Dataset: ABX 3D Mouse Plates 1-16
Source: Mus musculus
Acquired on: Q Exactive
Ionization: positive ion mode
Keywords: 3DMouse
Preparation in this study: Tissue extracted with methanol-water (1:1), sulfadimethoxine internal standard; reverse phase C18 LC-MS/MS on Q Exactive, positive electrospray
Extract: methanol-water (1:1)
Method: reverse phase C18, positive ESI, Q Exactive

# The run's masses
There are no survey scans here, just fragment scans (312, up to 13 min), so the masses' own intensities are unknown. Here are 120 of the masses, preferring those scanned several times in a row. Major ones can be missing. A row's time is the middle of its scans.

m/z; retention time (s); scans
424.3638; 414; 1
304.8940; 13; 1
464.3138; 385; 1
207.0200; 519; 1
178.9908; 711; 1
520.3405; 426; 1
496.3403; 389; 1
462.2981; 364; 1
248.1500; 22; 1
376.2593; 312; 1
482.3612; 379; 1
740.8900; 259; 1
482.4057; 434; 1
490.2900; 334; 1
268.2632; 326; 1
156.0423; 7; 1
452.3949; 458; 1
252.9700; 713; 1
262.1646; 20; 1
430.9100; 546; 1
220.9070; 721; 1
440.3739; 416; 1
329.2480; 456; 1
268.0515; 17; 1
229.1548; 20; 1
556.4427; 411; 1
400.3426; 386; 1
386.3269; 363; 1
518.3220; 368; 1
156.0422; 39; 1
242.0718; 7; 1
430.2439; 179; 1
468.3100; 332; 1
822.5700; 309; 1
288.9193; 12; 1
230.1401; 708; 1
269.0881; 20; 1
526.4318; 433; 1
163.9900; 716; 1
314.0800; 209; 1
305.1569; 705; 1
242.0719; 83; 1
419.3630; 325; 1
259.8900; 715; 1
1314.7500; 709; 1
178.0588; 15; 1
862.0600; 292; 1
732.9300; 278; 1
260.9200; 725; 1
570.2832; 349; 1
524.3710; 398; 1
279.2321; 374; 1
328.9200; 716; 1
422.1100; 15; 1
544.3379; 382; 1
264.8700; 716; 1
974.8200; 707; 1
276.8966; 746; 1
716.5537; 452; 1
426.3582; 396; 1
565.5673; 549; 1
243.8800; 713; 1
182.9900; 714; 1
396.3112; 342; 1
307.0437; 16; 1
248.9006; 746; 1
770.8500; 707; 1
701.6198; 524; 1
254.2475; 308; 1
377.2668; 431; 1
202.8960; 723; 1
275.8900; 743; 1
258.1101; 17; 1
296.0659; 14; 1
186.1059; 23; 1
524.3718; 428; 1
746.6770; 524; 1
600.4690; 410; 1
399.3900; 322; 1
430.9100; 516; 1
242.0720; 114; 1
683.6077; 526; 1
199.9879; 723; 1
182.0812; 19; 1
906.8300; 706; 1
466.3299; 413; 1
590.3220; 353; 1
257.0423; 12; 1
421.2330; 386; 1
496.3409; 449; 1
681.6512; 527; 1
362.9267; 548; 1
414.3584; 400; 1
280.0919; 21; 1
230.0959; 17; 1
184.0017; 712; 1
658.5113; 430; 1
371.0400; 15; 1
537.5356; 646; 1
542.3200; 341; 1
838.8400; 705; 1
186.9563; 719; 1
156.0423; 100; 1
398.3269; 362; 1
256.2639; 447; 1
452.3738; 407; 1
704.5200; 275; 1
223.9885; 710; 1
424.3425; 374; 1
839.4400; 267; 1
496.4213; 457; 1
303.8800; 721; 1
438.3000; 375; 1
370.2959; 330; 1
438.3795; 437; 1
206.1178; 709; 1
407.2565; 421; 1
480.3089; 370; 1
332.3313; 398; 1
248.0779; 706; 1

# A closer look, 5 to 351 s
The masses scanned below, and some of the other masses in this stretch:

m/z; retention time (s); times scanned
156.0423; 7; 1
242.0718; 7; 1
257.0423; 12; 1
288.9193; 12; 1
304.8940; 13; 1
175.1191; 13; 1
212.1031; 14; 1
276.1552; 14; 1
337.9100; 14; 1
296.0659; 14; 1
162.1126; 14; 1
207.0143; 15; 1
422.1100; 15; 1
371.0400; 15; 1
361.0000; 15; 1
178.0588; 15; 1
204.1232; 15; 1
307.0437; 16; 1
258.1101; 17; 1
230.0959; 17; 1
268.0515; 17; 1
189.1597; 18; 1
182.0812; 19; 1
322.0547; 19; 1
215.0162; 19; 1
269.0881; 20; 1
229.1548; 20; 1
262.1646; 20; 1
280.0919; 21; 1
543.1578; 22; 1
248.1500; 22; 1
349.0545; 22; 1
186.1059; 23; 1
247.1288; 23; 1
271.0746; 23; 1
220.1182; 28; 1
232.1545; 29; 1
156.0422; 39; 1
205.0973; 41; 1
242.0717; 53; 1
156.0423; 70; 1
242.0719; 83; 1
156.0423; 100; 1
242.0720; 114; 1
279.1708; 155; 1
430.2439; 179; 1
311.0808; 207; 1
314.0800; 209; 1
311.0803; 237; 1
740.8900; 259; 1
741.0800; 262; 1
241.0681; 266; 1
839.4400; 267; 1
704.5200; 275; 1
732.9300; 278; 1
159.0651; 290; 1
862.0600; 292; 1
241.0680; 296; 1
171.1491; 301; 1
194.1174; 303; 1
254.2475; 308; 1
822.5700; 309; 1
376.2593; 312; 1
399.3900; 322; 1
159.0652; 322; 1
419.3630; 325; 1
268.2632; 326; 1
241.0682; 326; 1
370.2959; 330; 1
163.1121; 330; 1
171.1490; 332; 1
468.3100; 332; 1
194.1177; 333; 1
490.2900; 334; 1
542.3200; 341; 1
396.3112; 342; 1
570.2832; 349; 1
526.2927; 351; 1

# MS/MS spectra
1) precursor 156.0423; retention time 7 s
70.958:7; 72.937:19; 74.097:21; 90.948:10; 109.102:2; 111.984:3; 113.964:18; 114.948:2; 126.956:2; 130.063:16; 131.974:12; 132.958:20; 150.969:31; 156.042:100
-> Reads as inorganic or metal-containing ion. This scan alone may not settle the call. Confidence 0.78.

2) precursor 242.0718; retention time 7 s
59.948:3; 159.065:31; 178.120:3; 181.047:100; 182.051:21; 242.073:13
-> [M+Na]+ of C9H14O6; probably triacetin, CC(=O)OCC(COC(C)=O)OC(C)=O or a near isomer. What was isolated is the M+1 isotope of that ion. Confidence 0.76.

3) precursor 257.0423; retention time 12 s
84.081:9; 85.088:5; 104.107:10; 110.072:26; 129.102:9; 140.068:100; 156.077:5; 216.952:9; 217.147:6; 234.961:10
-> Ion formula probably C7H14O8P+. This ion alone may not settle the call. Some main peaks are unassigned, so the spectrum may be mixed.

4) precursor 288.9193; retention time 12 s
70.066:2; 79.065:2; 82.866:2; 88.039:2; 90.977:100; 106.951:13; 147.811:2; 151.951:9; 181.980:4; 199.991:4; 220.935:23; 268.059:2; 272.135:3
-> Reads as inorganic or metal-containing ion. Confidence 0.80.

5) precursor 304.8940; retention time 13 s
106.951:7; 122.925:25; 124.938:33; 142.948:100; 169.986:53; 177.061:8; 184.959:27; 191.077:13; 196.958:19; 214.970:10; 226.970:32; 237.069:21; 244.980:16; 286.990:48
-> Reads as inorganic or metal-containing ion. Confidence 0.80.

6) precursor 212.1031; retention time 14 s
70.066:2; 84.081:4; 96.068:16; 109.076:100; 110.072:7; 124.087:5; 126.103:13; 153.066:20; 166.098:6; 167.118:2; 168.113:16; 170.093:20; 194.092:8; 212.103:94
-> Likely N-Acetyl-3-methylhistidine, CC(=O)NC(Cc1cncn1C)C(=O)O (C9H13N3O3, [M+H]+). Confidence 0.71. Class: Carboxylic acids and derivatives.
Candidates for C9H13N3O3 [M+H]+, with the chance of each: N-Acetyl-3-methylhistidine, CC(=O)NC(Cc1cncn1C)C(=O)O, p=0.71 | N-Acetyl-1-methyl-histidine, CC(=O)NC(Cc1cn(C)cn1)C(=O)O, p=0.07 | other, p=0.22
Fragment ions: 109.076 C6H9N2+ | 110.072 C5H8N3+ histidine immonium | 124.087 C6H10N3+ | 126.103 C6H12N3+ | 153.066 C7H9N2O2+ (piece *C(Cc1cncn1C)C(=O)O) | 166.098 C8H12N3O+ | 168.113 C8H14N3O+ | 170.093 C7H12N3O2+ | 194.092 C9H12N3O2+ | 212.103 C9H14N3O3+ precursor

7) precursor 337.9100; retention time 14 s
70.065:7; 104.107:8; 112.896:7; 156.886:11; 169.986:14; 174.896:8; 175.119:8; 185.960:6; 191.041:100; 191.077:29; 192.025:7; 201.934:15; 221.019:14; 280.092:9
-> Fragments with one fitting formula: 104.107 C5H14NO+, 70.065 C4H8N+.

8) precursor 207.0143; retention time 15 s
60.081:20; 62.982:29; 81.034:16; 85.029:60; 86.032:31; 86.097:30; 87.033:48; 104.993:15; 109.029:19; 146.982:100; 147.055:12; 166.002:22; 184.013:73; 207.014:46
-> Ion formula probably C5H9KN2NaO3+. This ion alone may not settle the call.

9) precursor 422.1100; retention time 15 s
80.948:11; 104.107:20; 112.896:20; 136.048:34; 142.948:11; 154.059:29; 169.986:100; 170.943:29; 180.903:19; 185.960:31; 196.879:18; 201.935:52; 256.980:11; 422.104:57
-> Fragments with one fitting formula: 104.107 C5H14NO+. Possible markers: 104.107 (choline).

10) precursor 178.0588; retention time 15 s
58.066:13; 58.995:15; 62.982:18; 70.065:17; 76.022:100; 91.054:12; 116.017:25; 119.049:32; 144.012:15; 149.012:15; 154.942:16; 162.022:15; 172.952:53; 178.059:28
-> Ion formula probably C6H9N3NaO2+. Some main peaks are unassigned, so the spectrum may be mixed.

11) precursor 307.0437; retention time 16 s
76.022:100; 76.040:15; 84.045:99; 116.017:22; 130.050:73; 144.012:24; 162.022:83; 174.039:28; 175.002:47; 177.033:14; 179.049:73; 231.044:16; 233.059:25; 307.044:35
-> Mass differences fit C5H8O4 to 175.002. Fragments with one fitting formula: 130.050 C5H8NO3+, 84.045 C4H6NO+, 76.040 C2H6NO2+. Possible markers: 84.045 (glutamate or glutamine fragment).

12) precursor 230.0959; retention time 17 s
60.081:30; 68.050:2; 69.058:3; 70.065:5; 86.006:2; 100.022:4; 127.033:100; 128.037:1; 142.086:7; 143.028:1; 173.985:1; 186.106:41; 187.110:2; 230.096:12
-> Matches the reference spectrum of Ergothioneine. Formula C9H15N3O2S, ion [M+H]+, structure C[N+](C)(C)C(Cc1c[nH]c(=S)[nH]1)C(=O)[O-].
Fragment ions: 60.081 C3H10N+ protonated trimethylamine | 68.050 C4H6N+ | 86.006 C3H4NS+ | 100.022 C4H6NS+ | 127.033 C5H7N2S+ | 143.028 C5H7N2OS+ | 186.106 C8H16N3S+ | 230.096 C9H16N3O2S+ precursor

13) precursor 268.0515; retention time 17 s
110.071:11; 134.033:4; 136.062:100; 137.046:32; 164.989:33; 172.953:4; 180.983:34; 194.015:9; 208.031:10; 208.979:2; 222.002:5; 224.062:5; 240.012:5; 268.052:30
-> Elutes with scan 12, and together they fit one molecule, C9H15N3O2S, as [M+H]+ there and [M+K]+ here. That would make the ion C9H15KN3O2S+.

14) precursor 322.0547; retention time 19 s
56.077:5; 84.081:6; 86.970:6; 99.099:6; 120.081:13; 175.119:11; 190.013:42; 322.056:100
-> Formula candidates: C15H13FNO4S+, score 0.30. Mass differences fit C5H8O4 to 190.013. Fragments with one fitting formula: 120.081 C8H10N+, 84.081 C5H10N+. Possible markers: 120.081 (phenylalanine immonium).

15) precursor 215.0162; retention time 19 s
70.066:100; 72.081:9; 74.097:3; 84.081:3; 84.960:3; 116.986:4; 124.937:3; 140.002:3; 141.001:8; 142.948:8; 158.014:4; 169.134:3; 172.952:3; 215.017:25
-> Unknown.

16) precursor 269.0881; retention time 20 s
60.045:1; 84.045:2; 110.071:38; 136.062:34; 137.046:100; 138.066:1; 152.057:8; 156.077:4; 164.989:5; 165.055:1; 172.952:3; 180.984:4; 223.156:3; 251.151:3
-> Likely Inosine, O=c1nc[nH]c2c1ncn2C1OC(CO)C(O)C1O (C10H12N4O5, [M+H]+). Confidence 0.86. Class: Purine nucleosides.
Candidates for C10H12N4O5 [M+H]+, with the chance of each: Inosine, O=c1nc[nH]c2c1ncn2C1OC(CO)C(O)C1O, p=0.86 | other, p=0.14
Fragment ions: 110.071 C5H8N3+ | 137.046 C5H5N4O+ (piece *n1cnc2c(=O)nc[nH]c21)

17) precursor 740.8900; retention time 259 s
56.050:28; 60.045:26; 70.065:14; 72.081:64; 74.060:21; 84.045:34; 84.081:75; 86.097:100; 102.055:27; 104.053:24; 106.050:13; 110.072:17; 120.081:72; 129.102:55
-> Fragments with one fitting formula: 129.102 C6H13N2O+, 120.081 C8H10N+, 110.072 C5H8N3+, 106.050 C3H8NO3+, 102.055 C4H8NO2+, 86.097 C5H12N+, 84.081 C5H10N+, 84.045 C4H6NO+, 74.060 C3H8NO+, 72.081 C4H10N+, 70.065 C4H8N+, 60.045 C2H6NO+, 56.050 C3H6N+. Possible markers: 120.081 (phenylalanine immonium), 110.072 (histidine immonium), 86.097 (leucine or isoleucine immonium).

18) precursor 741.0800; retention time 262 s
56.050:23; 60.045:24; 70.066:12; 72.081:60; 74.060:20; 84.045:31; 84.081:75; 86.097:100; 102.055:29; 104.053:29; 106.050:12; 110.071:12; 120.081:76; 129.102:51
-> Fragments with one fitting formula: 129.102 C6H13N2O+, 120.081 C8H10N+, 110.071 C5H8N3+, 106.050 C3H8NO3+, 102.055 C4H8NO2+, 86.097 C5H12N+, 84.081 C5H10N+, 84.045 C4H6NO+, 74.060 C3H8NO+, 72.081 C4H10N+, 70.066 C4H8N+, 60.045 C2H6NO+, 56.050 C3H6N+. Possible markers: 120.081 (phenylalanine immonium), 86.097 (leucine or isoleucine immonium), 84.081 (lysine or pipecolate immonium).

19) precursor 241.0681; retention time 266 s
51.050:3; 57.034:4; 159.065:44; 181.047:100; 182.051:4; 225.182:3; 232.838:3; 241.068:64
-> [M+Na]+ of C9H14O6; best candidate, uncertain: triacetin, CC(=O)OCC(COC(C)=O)OC(C)=O. Confidence 0.69. Class: Glycerolipids.
Candidates for C9H14O6 [M+Na]+, with the chance of each: triacetin, CC(=O)OCC(COC(C)=O)OC(C)=O, p=0.69 | other, p=0.31
Fragment ions: 159.065 C7H11O4+ | 181.047 C7H10NaO4+ | 241.068 C9H14NaO6+ precursor

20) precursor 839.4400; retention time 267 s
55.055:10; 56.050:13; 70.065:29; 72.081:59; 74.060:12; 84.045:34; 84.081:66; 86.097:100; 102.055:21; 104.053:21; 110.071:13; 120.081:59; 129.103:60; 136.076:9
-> Fragments with one fitting formula: 136.076 C8H10NO+, 129.103 C6H13N2O+, 120.081 C8H10N+, 110.071 C5H8N3+, 102.055 C4H8NO2+, 86.097 C5H12N+, 84.081 C5H10N+, 84.045 C4H6NO+, 74.060 C3H8NO+, 72.081 C4H10N+, 70.065 C4H8N+, 56.050 C3H6N+, 55.055 C4H7+. Possible markers: 120.081 (phenylalanine immonium), 86.097 (leucine or isoleucine immonium), 84.081 (lysine or pipecolate immonium).

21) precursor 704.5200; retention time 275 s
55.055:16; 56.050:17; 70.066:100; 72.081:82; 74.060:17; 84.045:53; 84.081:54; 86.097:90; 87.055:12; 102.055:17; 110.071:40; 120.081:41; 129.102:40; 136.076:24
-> Fragments with one fitting formula: 136.076 C8H10NO+, 129.102 C6H13N2O+, 120.081 C8H10N+, 110.071 C5H8N3+, 102.055 C4H8NO2+, 87.055 C3H7N2O+, 86.097 C5H12N+, 84.081 C5H10N+, 84.045 C4H6NO+, 74.060 C3H8NO+, 72.081 C4H10N+, 70.066 C4H8N+, 56.050 C3H6N+, 55.055 C4H7+. Possible markers: 136.076 (tyrosine immonium), 120.081 (phenylalanine immonium), 110.071 (histidine immonium).

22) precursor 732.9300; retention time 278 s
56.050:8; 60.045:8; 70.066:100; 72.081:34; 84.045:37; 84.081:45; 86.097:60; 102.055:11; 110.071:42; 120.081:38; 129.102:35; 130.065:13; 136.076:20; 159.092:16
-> Fragments with one fitting formula: 159.092 C10H11N2+, 136.076 C8H10NO+, 130.065 C9H8N+, 129.102 C6H13N2O+, 120.081 C8H10N+, 110.071 C5H8N3+, 102.055 C4H8NO2+, 86.097 C5H12N+, 84.081 C5H10N+, 84.045 C4H6NO+, 72.081 C4H10N+, 70.066 C4H8N+, 60.045 C2H6NO+, 56.050 C3H6N+. Possible markers: 159.092 (tryptophan immonium), 136.076 (tyrosine immonium), 120.081 (phenylalanine immonium).

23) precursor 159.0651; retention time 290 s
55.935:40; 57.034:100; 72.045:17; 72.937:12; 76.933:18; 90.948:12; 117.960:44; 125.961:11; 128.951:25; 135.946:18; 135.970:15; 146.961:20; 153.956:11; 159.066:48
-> Ion formula probably C7H11O4+.

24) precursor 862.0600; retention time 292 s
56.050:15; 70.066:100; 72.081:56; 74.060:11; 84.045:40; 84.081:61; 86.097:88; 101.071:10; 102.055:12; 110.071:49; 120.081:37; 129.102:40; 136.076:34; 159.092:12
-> Fragments with one fitting formula: 159.092 C10H11N2+, 136.076 C8H10NO+, 129.102 C6H13N2O+, 120.081 C8H10N+, 110.071 C5H8N3+, 102.055 C4H8NO2+, 101.071 C4H9N2O+, 86.097 C5H12N+, 84.081 C5H10N+, 84.045 C4H6NO+, 74.060 C3H8NO+, 72.081 C4H10N+, 70.066 C4H8N+, 56.050 C3H6N+. Possible markers: 136.076 (tyrosine immonium), 120.081 (phenylalanine immonium), 110.071 (histidine immonium).

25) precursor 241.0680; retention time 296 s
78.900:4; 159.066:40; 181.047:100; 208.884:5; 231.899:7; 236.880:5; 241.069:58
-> Likely triacetin, CC(=O)OCC(COC(C)=O)OC(C)=O (C9H14O6, [M+Na]+). Confidence 0.90.
Candidates for C9H14O6 [M+Na]+, with the chance of each: triacetin, CC(=O)OCC(COC(C)=O)OC(C)=O, p=0.90 | other, p=0.10
Fragment ions: 159.066 C7H11O4+ | 181.047 C7H10NaO4+ | 241.069 C9H14NaO6+ precursor

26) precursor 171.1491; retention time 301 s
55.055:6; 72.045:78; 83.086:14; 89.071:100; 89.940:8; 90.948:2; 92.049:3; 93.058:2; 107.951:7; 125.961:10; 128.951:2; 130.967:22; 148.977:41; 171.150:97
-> [M+H]+ of C9H18N2O; a weak lead is 3-Cyclohexyl-1,1-dimethylurea, CN(C)C(=O)NC1CCCCC1 or something close to it. Confidence 0.64.
Candidates for C9H18N2O [M+H]+, with the chance of each: 3-Cyclohexyl-1,1-dimethylurea, CN(C)C(=O)NC1CCCCC1, p=0.35 | other, p=0.65
Fragment ions: 55.055 C4H7+ | 72.045 C3H6NO+ | 83.086 C6H11+ | 89.071 C3H9N2O+ | 171.150 C9H19N2O+ precursor

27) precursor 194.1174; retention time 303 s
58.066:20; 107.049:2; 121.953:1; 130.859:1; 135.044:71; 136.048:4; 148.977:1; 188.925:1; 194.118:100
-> [M]+ of C11H16NO2; best candidate, uncertain: (4-carboxyphenyl)methyl-trimethylazanium, C[N+](C)(C)Cc1ccc(C(=O)O)cc1. Confidence 0.58.
Candidates for C11H16NO2 [M]+, with the chance of each: (4-carboxyphenyl)methyl-trimethylazanium, C[N+](C)(C)Cc1ccc(C(=O)O)cc1, p=0.58 | (3-carboxyphenyl)methyl-trimethylazanium, C[N+](C)(C)Cc1cccc(C(=O)O)c1, p=0.06 | other, p=0.36
Fragment ions: 58.066 C3H8N+ | 135.044 C8H7O2+ | 194.118 C11H16NO2+ precursor

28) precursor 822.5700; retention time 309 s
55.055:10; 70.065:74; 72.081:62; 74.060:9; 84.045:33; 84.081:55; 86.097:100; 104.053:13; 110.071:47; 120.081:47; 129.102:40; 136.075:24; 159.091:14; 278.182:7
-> Fragments with one fitting formula: 136.075 C8H10NO+, 129.102 C6H13N2O+, 120.081 C8H10N+, 110.071 C5H8N3+, 86.097 C5H12N+, 84.081 C5H10N+, 84.045 C4H6NO+, 74.060 C3H8NO+, 72.081 C4H10N+, 70.065 C4H8N+. Possible markers: 136.075 (tyrosine immonium), 120.081 (phenylalanine immonium), 110.071 (histidine immonium).

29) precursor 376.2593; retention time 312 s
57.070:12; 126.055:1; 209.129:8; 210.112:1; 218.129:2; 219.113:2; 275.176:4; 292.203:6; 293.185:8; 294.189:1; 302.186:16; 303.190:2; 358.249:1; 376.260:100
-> Likely CC(C)(C)C(=O)Nc1cc(NC(=O)C(C)(C)C)cc(NC(=O)C(C)(C)C)c1 (C21H33N3O3, [M+H]+). Confidence 0.74.
Candidates for C21H33N3O3 [M+H]+, with the chance of each: CC(C)(C)C(=O)Nc1cc(NC(=O)C(C)(C)C)cc(NC(=O)C(C)(C)C)c1, p=0.74 | other, p=0.26
Fragment ions: 57.070 C4H9+ (piece *C(C)(C)C) | 126.055 C6H8NO2+ | 209.129 C11H17N2O2+ | 210.112 C11H16NO3+ | 218.129 C12H16N3O+ | 219.113 C12H15N2O2+ | 275.176 C16H23N2O2+ (piece *c1cc(NC(=O)C(C)(C)C)cc(NC(=O)C(C)(C)C)c1) | 292.203 C16H26N3O2+ (piece *Nc1cc(NC(=O)C(C)(C)C)cc(NC(=O)C(C)(C)C)c1) | 302.186 C17H24N3O2+ | 358.249 C21H32N3O2+ | 376.260 C21H34N3O3+ precursor

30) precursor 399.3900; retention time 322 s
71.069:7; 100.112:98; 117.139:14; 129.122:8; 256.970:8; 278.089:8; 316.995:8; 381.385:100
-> Fragments with one fitting formula: 117.139 C6H17N2+, 100.112 C6H14N+.

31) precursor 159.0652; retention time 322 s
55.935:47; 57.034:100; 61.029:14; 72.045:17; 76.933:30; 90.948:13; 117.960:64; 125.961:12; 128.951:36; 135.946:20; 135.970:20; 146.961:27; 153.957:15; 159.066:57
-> Ion formula probably C7H11O4+. Possibly formed in the source.

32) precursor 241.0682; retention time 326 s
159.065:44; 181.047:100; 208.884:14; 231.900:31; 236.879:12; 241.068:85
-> Likely triacetin, CC(=O)OCC(COC(C)=O)OC(C)=O (C9H14O6, [M+Na]+). Confidence 0.90.
Candidates for C9H14O6 [M+Na]+, with the chance of each: triacetin, CC(=O)OCC(COC(C)=O)OC(C)=O, p=0.90 | other, p=0.10
Fragment ions: 159.065 C7H11O4+ | 181.047 C7H10NaO4+ | 241.068 C9H14NaO6+ precursor

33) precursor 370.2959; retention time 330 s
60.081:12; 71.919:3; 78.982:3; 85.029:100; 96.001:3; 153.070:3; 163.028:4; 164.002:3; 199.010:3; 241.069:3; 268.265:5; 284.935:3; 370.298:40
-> C21H40NO4+; most likely C21H40NO4 as [M]+. No structure assigned. Confidence 0.78. Class: Fatty Acyls.
Fragment ions: 60.081 C3H10N+ | 85.029 C4H5O2+ | 370.298 C21H40NO4+ precursor

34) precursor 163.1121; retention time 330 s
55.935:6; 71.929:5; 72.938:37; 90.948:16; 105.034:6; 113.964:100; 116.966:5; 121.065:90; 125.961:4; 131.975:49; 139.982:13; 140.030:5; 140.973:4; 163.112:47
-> Reads as inorganic or metal-containing ion. Confidence 0.80.

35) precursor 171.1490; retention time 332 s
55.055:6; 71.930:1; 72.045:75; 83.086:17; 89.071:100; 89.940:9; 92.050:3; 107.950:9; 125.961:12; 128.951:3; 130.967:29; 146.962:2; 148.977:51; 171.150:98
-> [M+H]+ of C9H18N2O; a weak lead is 3-Cyclohexyl-1,1-dimethylurea, CN(C)C(=O)NC1CCCCC1 or something close to it. Confidence 0.65.
Candidates for C9H18N2O [M+H]+, with the chance of each: 3-Cyclohexyl-1,1-dimethylurea, CN(C)C(=O)NC1CCCCC1, p=0.35 | other, p=0.65
Fragment ions: 55.055 C4H7+ | 72.045 C3H6NO+ | 83.086 C6H11+ | 89.071 C3H9N2O+ | 171.150 C9H19N2O+ precursor

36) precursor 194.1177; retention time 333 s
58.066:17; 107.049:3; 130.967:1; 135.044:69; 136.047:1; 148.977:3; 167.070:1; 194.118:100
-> [M]+ of C11H16NO2; best candidate, uncertain: (4-carboxyphenyl)methyl-trimethylazanium, C[N+](C)(C)Cc1ccc(C(=O)O)cc1. Confidence 0.58.
Candidates for C11H16NO2 [M]+, with the chance of each: (4-carboxyphenyl)methyl-trimethylazanium, C[N+](C)(C)Cc1ccc(C(=O)O)cc1, p=0.58 | (3-carboxyphenyl)methyl-trimethylazanium, C[N+](C)(C)Cc1cccc(C(=O)O)c1, p=0.06 | other, p=0.36
Fragment ions: 58.066 C3H8N+ | 107.049 C7H7O+ | 135.044 C8H7O2+ | 194.118 C11H16NO2+ precursor

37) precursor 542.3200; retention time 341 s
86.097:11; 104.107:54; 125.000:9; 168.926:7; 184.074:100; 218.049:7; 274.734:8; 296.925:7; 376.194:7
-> Ion formula probably C26H50NNaO7P+. This scan alone may not settle the call. Confidence 0.65.
Fragment ions: 86.097 C5H12N+ | 104.107 C5H14NO+

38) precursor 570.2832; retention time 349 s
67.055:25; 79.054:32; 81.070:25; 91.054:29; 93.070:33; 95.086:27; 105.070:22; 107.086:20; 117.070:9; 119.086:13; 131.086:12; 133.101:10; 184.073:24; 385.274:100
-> Likely the lipid LPS 22:6 (C28H44NO9P, [M+H]+). Confidence 0.85.
Fragment ions: 67.055 C5H7+ | 79.054 C6H7+ | 81.070 C6H9+ | 91.054 C7H7+ | 93.070 C7H9+ | 95.086 C7H11+ | 105.070 C8H9+ | 107.086 C8H11+ | 117.070 C9H9+ | 119.086 C9H11+ | 131.086 C10H11+ | 133.101 C10H13+ | 184.073 C5H15NO4P+ | 385.274 C25H37O3+

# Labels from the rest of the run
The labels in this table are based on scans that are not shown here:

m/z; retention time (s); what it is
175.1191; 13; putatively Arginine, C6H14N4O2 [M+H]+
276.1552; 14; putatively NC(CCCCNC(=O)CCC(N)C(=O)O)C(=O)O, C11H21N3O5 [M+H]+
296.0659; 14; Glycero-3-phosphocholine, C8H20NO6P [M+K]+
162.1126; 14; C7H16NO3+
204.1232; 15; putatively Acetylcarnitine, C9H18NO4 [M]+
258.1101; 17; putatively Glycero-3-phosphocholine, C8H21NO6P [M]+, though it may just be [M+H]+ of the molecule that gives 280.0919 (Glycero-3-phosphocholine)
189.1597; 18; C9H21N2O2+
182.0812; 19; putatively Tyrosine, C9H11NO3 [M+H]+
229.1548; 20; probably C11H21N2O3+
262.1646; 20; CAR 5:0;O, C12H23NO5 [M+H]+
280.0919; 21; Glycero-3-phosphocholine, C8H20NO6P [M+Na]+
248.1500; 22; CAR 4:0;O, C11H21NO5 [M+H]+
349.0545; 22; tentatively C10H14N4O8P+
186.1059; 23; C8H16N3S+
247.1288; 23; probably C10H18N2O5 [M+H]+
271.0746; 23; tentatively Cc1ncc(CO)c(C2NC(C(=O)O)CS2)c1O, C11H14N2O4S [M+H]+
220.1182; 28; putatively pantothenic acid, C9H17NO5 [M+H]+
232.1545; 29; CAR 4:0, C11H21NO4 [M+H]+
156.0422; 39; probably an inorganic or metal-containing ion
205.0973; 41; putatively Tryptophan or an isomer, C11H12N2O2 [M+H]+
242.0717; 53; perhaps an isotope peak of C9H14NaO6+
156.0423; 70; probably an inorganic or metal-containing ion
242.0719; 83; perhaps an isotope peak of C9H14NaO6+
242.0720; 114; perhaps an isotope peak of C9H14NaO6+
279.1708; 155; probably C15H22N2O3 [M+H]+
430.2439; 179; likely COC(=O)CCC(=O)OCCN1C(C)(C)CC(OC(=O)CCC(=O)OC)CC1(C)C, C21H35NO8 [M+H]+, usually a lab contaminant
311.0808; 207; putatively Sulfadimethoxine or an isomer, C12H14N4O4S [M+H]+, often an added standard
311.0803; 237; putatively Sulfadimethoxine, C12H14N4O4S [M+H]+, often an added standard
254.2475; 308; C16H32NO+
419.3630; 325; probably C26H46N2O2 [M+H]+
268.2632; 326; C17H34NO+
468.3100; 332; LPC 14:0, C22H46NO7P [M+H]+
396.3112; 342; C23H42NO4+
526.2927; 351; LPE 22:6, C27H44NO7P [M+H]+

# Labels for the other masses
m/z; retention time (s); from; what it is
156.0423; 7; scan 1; probably an inorganic or metal-containing ion
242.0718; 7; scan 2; perhaps an isotope peak of C9H14NaO6+
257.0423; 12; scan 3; tentatively C7H14O8P+ (the spectrum may be mixed)
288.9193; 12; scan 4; probably an inorganic or metal-containing ion
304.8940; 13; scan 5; probably an inorganic or metal-containing ion
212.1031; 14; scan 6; likely N-Acetyl-3-methylhistidine, C9H13N3O3 [M+H]+
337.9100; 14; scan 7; not assigned
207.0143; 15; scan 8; tentatively C5H9KN2NaO3+
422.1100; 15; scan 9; not assigned
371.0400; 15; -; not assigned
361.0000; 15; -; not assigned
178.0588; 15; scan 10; tentatively C6H9N3NaO2+ (the spectrum may be mixed)
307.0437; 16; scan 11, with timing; probably [M+K]+ of the molecule that gives 269.0881 (likely Inosine)
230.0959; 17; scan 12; putatively Ergothioneine, C9H15N3O2S [M+H]+
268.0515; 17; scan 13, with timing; probably [M+K]+ of the molecule that gives 230.0959 (putatively Ergothioneine)
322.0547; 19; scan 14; not assigned
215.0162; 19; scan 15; not assigned
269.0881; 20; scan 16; likely Inosine, C10H12N4O5 [M+H]+
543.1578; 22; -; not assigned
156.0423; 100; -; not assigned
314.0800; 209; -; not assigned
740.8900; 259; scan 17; not assigned
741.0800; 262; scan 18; not assigned
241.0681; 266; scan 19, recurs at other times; tentatively triacetin, C9H14O6 [M+Na]+ (perhaps background, or a peak's tail)
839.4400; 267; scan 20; not assigned
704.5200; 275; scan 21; not assigned
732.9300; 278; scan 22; not assigned
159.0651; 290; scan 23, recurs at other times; tentatively C7H11O4+ (perhaps background, or a peak's tail)
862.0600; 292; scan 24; not assigned
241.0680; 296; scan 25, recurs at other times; likely triacetin, C9H14O6 [M+Na]+ (perhaps background, or a peak's tail)
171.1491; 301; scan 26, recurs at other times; tentatively 3-Cyclohexyl-1,1-dimethylurea or an isomer, C9H18N2O [M+H]+ (perhaps background, or a peak's tail)
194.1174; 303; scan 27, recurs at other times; tentatively (4-carboxyphenyl)methyl-trimethylazanium, C11H16NO2 [M]+, usually a lab contaminant (perhaps background, or a peak's tail)
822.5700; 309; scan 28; not assigned
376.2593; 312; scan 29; likely CC(C)(C)C(=O)Nc1cc(NC(=O)C(C)(C)C)cc(NC(=O)C(C)(C)C)c1, C21H33N3O3 [M+H]+, usually a lab contaminant
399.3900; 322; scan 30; not assigned
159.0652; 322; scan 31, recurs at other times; tentatively C7H11O4+ (perhaps background, or a peak's tail)
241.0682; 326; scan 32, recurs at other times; likely triacetin, C9H14O6 [M+Na]+ (perhaps background, or a peak's tail)
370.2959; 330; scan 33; probably C21H40NO4 [M]+
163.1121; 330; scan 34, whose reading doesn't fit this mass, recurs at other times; not assigned (perhaps background, or a peak's tail)
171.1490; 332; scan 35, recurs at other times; tentatively 3-Cyclohexyl-1,1-dimethylurea or an isomer, C9H18N2O [M+H]+ (perhaps background, or a peak's tail)
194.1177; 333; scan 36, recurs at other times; tentatively (4-carboxyphenyl)methyl-trimethylazanium, C11H16NO2 [M]+, usually a lab contaminant (perhaps background, or a peak's tail)
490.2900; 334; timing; probably [M+Na]+ of the molecule that gives 468.3100 (LPC 14:0)
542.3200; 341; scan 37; tentatively C26H50NNaO7P+
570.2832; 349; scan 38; likely LPS 22:6, C28H44NO9P [M+H]+

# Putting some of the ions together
- At 17 s, 2 masses probably come from one molecule, putatively Ergothioneine (C9H15N3O2S): 230.0959 [M+H]+ and 268.0515 [M+K]+.
- At 20 s, 2 masses probably come from one molecule, likely Inosine (C10H12N4O5): 269.0881 [M+H]+ and 307.0437 [M+K]+.
- At 332 s, 2 masses probably come from one molecule, LPC 14:0 (C22H46NO7P): 468.3100 [M+H]+ and 490.2900 [M+Na]+.